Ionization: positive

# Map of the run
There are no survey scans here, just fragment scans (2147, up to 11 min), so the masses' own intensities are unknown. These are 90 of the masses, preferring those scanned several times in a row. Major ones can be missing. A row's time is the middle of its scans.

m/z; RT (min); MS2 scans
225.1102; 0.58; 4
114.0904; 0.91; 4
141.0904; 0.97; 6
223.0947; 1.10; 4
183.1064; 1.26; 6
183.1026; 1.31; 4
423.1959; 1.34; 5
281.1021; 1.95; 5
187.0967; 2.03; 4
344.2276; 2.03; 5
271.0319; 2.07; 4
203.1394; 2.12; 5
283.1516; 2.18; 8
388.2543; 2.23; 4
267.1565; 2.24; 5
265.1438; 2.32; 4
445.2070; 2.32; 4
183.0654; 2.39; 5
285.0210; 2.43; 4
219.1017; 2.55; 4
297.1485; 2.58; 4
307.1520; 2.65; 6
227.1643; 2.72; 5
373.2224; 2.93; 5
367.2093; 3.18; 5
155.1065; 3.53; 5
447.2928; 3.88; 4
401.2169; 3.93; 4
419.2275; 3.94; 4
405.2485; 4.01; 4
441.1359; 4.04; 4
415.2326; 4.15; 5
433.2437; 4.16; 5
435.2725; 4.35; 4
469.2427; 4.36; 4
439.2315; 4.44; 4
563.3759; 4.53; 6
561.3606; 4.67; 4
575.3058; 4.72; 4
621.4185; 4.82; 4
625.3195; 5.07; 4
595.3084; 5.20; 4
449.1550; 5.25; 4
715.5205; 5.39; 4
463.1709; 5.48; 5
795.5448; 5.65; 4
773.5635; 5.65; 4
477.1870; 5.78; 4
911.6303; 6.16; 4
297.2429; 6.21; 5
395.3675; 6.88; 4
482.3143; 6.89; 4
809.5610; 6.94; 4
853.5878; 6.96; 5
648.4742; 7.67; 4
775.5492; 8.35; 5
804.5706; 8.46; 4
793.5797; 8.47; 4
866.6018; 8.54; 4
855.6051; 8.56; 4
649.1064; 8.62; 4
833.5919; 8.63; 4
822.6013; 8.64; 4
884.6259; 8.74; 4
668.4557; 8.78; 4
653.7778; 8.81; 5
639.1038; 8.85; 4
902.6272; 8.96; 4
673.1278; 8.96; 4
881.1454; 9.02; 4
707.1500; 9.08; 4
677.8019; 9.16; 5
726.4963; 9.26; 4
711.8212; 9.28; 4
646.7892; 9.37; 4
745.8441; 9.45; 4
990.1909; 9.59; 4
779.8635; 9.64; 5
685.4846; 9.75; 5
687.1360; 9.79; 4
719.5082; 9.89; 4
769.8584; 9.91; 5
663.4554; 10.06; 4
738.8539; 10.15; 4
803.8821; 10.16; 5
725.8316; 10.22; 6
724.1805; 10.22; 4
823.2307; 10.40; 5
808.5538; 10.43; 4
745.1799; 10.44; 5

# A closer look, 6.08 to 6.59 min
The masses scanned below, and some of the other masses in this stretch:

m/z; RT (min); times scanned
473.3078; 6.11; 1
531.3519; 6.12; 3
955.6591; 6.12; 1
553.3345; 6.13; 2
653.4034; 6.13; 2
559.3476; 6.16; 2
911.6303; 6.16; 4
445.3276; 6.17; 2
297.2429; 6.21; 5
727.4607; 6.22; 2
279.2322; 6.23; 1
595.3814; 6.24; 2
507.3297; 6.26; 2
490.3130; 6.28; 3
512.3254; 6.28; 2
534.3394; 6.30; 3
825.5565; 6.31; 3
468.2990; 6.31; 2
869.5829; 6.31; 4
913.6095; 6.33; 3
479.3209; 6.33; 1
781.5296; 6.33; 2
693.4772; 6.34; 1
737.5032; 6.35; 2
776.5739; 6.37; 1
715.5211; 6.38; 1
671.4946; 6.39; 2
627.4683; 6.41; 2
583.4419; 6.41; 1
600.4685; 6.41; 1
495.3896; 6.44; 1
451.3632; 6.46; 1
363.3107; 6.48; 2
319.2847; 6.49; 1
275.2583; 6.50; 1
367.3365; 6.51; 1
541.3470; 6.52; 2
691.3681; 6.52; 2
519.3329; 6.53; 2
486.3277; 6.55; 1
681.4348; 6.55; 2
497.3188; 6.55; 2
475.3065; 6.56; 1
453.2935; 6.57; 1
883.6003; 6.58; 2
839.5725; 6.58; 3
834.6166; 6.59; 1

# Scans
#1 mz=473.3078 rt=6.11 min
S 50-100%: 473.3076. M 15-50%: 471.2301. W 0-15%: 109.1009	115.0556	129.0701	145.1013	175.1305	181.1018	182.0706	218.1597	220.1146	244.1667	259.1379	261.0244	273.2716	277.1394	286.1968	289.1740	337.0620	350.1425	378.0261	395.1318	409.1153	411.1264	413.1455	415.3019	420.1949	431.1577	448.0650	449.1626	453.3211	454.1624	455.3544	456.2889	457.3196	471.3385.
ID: Fragments with one fitting formula: 145.1013 C11H13+, 129.0701 C10H9+, 109.1009 C8H13+.

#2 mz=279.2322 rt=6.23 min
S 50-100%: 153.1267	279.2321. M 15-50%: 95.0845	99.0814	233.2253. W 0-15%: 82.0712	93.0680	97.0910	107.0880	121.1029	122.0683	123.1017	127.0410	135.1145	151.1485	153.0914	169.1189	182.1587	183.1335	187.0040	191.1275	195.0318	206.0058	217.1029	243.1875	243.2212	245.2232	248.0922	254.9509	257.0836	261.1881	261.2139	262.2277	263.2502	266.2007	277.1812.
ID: Composition C18H31O2+; not identified further. Estimated probability 0.95.
Annotated peaks: 95.0845 = C7H11+ loss of C11H20O2; 151.1485 = C11H19+ loss of C7H12O2; 153.0914 = C9H13O2+ loss of C9H18; 153.1267 = C10H17O+ loss of C8H14O; 233.2253 = C17H29+ loss of CH2O2; 262.2277 = C18H30O+•; 279.2321 = C18H31O2+ precursor

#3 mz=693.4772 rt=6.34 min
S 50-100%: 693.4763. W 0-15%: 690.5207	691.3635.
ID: Ion formula probably C34H70NaO12+. This ion alone may not settle the call.

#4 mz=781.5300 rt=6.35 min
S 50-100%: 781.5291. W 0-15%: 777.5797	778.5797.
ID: Ion formula probably C38H78NaO14+. This ion alone may not settle the call.

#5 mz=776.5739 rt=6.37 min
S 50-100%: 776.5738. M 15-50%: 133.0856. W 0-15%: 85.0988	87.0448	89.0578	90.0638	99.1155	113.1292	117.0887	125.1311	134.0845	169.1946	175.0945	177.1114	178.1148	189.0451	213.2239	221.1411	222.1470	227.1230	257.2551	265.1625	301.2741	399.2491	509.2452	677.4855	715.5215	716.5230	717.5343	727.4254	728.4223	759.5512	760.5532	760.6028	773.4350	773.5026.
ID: Ion C38H82NO14+, likely [M+NH4]+ of C38H78O14; structure open. This scan alone may not settle the call. Estimated probability 0.70.
Structure candidates for C38H78O14 [M+NH4]+, most likely first: CCCCCCCCCCCCOCCOCCOCCOCCOCCOCCOCCOCCOCCOCCOCCOCCOCCO, p=0.23; something else, p=0.77
Annotated peaks: 87.0448 = C4H7O2+; 133.0856 = C6H13O3+; 169.1946 = C12H25+; 177.1114 = C8H17O4+; 221.1411 = C13H19NO2+•; 301.2741 = C18H37O3+; 677.4855 = C36H69O11+; 715.5215 = C36H75O13+ loss of C2H7NO; 776.5738 = C38H82NO14+ precursor

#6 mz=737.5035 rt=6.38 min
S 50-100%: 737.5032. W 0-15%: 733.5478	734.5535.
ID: Ion formula probably C36H74NaO13+. This scan alone may not settle the call.

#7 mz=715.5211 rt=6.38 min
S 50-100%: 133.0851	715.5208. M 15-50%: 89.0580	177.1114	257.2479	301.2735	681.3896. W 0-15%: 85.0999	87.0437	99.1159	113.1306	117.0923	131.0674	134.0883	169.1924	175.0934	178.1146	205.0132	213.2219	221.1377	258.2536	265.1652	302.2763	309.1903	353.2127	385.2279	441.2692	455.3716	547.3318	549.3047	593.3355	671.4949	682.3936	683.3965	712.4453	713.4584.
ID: Ion formula probably C36H75O13+. Estimated probability 0.59.
Structure candidates for C36H74O13 [M+H]+, most likely first: CCCCCCCCCCCCOCCOCCOCCOCCOCCOCCOCCOCCOCCOCCOCCOCCO, p=0.35; something else, p=0.65
Annotated peaks: 87.0437 = C4H7O2+; 99.1159 = C7H15+; 133.0851 = C6H13O3+; 177.1114 = C8H17O4+; 213.2219 = C14H29O+; 221.1377 = C10H21O5+; 257.2479 = C16H33O2+; 265.1652 = C12H25O6+; 301.2735 = C18H37O3+; 309.1903 = C14H29O7+; 441.2692 = C20H41O10+; 547.3318 = C24H51O13+ loss of C12H24; 671.4949 = C34H71O12+ loss of C2H4O; 715.5208 = C36H75O13+ precursor

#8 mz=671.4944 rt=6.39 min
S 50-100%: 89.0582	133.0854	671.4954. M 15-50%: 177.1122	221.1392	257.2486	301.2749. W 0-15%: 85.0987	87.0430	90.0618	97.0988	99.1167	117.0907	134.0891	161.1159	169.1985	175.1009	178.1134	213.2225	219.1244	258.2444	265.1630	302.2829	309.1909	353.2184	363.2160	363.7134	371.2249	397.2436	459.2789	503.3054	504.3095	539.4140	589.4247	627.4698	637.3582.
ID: Ion formula probably C34H71O12+. This scan alone may not settle the call.

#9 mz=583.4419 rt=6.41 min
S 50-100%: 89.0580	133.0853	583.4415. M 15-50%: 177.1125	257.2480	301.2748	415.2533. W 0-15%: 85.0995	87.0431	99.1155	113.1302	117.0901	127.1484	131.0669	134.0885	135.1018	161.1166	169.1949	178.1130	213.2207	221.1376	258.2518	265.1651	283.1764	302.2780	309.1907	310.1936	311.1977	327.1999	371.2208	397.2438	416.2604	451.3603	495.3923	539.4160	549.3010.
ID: [M+H]+ of C30H62O10; a weak lead is Polidocanol, CCCCCCCCCCCCOCCOCCOCCOCCOCCOCCOCCOCCOCCO or something close to it. Estimated probability 0.58.
Annotated peaks: 87.0431 = C4H7O2+; 117.0901 = C6H13O2+; 127.1484 = C9H19+; 133.0853 = C6H13O3+; 161.1166 = C8H17O3+; 169.1949 = C12H25+; 177.1125 = C8H17O4+; 213.2207 = C14H29O+; 221.1376 = C10H21O5+; 257.2480 = C16H33O2+; 265.1651 = C12H25O6+; 309.1907 = C14H29O7+; 327.1999 = C14H31O8+; 415.2533 = C18H39O10+ loss of C12H24; 451.3603 = C24H51O7+ loss of C6H12O3; 539.4160 = C28H59O9+ loss of C2H4O; 583.4415 = C30H63O10+ precursor

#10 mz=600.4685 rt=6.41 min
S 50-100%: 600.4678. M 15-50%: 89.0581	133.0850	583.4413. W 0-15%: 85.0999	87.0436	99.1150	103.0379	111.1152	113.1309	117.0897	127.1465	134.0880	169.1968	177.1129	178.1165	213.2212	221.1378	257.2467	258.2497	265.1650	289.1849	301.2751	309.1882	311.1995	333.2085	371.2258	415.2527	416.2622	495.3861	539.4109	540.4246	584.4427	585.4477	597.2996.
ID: Elutes with scan 9, and together they fit one molecule, C30H62O10, as [M+H]+ there and [M+NH4]+ here. [M+NH4]+ of C30H62O10; a weak lead is Polidocanol, CCCCCCCCCCCCOCCOCCOCCOCCOCCOCCOCCOCCOCCO or something close to it. This scan alone may not settle the call. Estimated probability 0.54.
Annotated peaks: 133.0850 = C6H13O3+; 221.1378 = C10H21O5+; 257.2467 = C16H33O2+; 301.2751 = C21H35N+•; 311.1995 = C21H27O2+; 415.2527 = C18H39O10+ loss of C12H27N; 583.4413 = C30H63O10+ loss of NH3; 600.4678 = C30H66NO10+ precursor

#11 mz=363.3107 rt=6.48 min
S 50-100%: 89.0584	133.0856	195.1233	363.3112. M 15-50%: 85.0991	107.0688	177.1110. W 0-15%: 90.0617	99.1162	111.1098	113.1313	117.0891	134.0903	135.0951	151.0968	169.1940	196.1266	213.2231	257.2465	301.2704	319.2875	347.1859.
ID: Composition C20H43O5+; not identified further. This scan alone may not settle the call. Estimated probability 0.94.
Annotated peaks: 99.1162 = C7H15+; 151.0968 = C6H15O4+; 169.1940 = C12H25+ loss of C8H18O5; 195.1233 = C8H19O5+ loss of C12H24; 257.2465 = C16H33O2+ loss of C4H10O3; 363.3112 = C20H43O5+ precursor

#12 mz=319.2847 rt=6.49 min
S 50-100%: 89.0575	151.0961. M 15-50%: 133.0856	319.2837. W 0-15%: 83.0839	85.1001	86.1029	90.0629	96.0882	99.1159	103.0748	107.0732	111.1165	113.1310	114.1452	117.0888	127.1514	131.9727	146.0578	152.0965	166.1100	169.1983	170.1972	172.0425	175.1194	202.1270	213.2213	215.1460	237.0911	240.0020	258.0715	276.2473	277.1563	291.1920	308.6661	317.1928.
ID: Ion C18H39O4+, likely [M+H]+ of C18H38O4; structure open. This scan alone may not settle the call. Estimated probability 0.78.
Annotated peaks: 85.1001 = C6H13+; 99.1159 = C7H15+; 103.0748 = C5H11O2+; 151.0961 = C6H15O4+ loss of C12H24; 319.2837 = C18H39O4+ precursor

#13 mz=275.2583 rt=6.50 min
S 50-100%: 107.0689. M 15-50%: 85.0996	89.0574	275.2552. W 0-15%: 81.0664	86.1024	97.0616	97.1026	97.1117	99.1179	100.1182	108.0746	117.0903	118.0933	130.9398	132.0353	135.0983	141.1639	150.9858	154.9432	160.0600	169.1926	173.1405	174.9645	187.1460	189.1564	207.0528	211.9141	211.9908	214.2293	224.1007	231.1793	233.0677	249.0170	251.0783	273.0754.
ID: Composition C16H35O3+; not identified further. This scan alone may not settle the call.

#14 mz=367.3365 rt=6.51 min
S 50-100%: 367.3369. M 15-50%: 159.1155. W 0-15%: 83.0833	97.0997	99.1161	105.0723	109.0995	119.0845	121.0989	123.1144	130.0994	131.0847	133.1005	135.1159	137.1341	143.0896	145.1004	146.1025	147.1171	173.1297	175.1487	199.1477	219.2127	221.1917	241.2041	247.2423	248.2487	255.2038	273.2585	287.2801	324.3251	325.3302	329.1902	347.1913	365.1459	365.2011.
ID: Ion formula probably C27H43+.

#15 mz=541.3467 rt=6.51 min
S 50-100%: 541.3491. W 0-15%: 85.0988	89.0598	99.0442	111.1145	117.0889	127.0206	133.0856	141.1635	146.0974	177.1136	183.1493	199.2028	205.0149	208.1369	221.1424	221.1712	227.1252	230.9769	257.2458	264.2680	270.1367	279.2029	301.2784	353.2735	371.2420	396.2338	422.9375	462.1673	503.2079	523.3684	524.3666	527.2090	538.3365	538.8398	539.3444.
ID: Fragments with one fitting formula: 141.1635 C10H21+, 133.0856 C6H13O3+, 99.0442 C5H7O2+, 89.0598 C4H9O2+. Commonly read as 133.0856 (polyethylene glycol unit), 89.0598 (polyethylene glycol unit), though other structures fit.

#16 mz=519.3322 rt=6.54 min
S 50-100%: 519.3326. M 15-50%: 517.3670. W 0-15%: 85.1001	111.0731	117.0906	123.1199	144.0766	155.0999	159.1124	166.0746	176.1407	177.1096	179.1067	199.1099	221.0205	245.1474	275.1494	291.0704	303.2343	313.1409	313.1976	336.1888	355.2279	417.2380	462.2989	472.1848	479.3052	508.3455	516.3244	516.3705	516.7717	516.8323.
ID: Fragments with one fitting formula: 159.1124 C7H15N2O2+, 144.0766 C5H10N3O2+.

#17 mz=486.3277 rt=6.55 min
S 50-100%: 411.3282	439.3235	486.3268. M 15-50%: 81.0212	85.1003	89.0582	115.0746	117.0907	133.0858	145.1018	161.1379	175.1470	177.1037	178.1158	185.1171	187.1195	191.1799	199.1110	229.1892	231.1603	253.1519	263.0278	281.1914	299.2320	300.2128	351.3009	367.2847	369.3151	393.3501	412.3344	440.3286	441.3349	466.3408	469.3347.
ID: Ion formula probably C30H45O5+. The selected precursor is its M+1 isotope peak.

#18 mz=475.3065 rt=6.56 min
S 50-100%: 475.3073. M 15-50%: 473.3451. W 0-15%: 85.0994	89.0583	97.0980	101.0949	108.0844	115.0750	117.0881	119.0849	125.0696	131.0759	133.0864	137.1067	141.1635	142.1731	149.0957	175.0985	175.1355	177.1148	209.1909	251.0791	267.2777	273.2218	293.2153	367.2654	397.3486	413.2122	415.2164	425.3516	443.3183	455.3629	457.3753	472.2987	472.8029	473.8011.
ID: Fragments with one fitting formula: 141.1635 C10H21+, 137.1067 C8H13N2+, 133.0864 C6H13O3+, 119.0849 C9H11+, 115.0750 C6H11O2+. Commonly read as 133.0864 (polyethylene glycol unit), though other structures fit.

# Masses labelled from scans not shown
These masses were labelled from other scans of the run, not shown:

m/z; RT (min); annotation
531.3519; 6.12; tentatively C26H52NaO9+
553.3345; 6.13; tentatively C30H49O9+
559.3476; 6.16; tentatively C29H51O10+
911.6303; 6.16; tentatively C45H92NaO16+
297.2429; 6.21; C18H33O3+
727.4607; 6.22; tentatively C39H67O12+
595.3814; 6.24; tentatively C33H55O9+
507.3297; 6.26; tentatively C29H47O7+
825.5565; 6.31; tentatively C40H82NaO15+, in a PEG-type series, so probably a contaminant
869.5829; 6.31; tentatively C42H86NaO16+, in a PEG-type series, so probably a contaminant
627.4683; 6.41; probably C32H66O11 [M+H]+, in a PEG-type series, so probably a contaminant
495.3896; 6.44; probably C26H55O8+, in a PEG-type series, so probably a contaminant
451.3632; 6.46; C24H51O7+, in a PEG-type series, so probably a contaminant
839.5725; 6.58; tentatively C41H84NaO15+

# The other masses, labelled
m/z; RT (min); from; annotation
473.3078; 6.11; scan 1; unlabelled
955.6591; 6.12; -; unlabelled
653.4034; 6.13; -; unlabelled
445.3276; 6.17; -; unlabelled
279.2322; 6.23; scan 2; C18H31O2+
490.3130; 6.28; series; likely a PEG-type polymer or detergent, one of a series with steps of C2H4O
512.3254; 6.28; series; likely a PEG-type polymer or detergent, one of a series with steps of C2H4O
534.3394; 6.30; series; likely a PEG-type polymer or detergent, one of a series with steps of C2H4O
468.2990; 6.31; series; likely a PEG-type polymer or detergent, one of a series with steps of C2H4O
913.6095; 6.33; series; likely a PEG-type polymer or detergent, one of a series with steps of C2H4O
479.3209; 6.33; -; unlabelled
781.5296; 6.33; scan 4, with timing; probably [M+Na]+ of the molecule that gives 776.5739 (C38H78O14)
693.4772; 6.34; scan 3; tentatively C34H70NaO12+, in a PEG-type series, so probably a contaminant
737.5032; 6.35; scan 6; tentatively C36H74NaO13+, in a PEG-type series, so probably a contaminant
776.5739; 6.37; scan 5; probably C38H78O14 [M+NH4]+
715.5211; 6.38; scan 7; tentatively C36H75O13+, in a PEG-type series, so probably a contaminant
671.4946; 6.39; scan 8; tentatively C34H71O12+, in a PEG-type series, so probably a contaminant
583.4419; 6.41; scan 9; tentatively Polidocanol or an isomer, C30H62O10 [M+H]+, usually a lab contaminant
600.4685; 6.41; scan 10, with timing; probably [M+NH4]+ of the molecule that gives 583.4419 (tentatively Polidocanol or an isomer), usually a lab contaminant
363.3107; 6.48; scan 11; probably C20H43O5+, in a PEG-type series, so probably a contaminant
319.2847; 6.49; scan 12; probably C18H38O4 [M+H]+, in a PEG-type series, so probably a contaminant
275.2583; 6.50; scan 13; probably C16H35O3+, in a PEG-type series, so probably a contaminant
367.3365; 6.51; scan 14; tentatively C27H43+
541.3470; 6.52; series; likely a PEG-type polymer or detergent, one of a series with steps of C2H4O
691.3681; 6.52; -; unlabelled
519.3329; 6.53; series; likely a PEG-type polymer or detergent, one of a series with steps of C2H4O
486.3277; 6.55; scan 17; perhaps an isotope peak of C30H45O5+
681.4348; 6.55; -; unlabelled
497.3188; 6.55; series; likely a PEG-type polymer or detergent, one of a series with steps of C2H4O
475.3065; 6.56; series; likely a PEG-type polymer or detergent, one of a series with steps of C2H4O
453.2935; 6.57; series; likely a PEG-type polymer or detergent, one of a series with steps of C2H4O
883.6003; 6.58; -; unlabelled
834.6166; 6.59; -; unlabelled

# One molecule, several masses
- At 6.37 min, 2 masses probably come from one molecule, C38H78O14: 776.5739 [M+NH4]+ and 781.5296 [M+Na]+.
- At 6.41 min, 2 masses probably come from one molecule, tentatively Polidocanol or an isomer (C30H62O10), usually a lab contaminant: 583.4419 [M+H]+ and 600.4685 [M+NH4]+.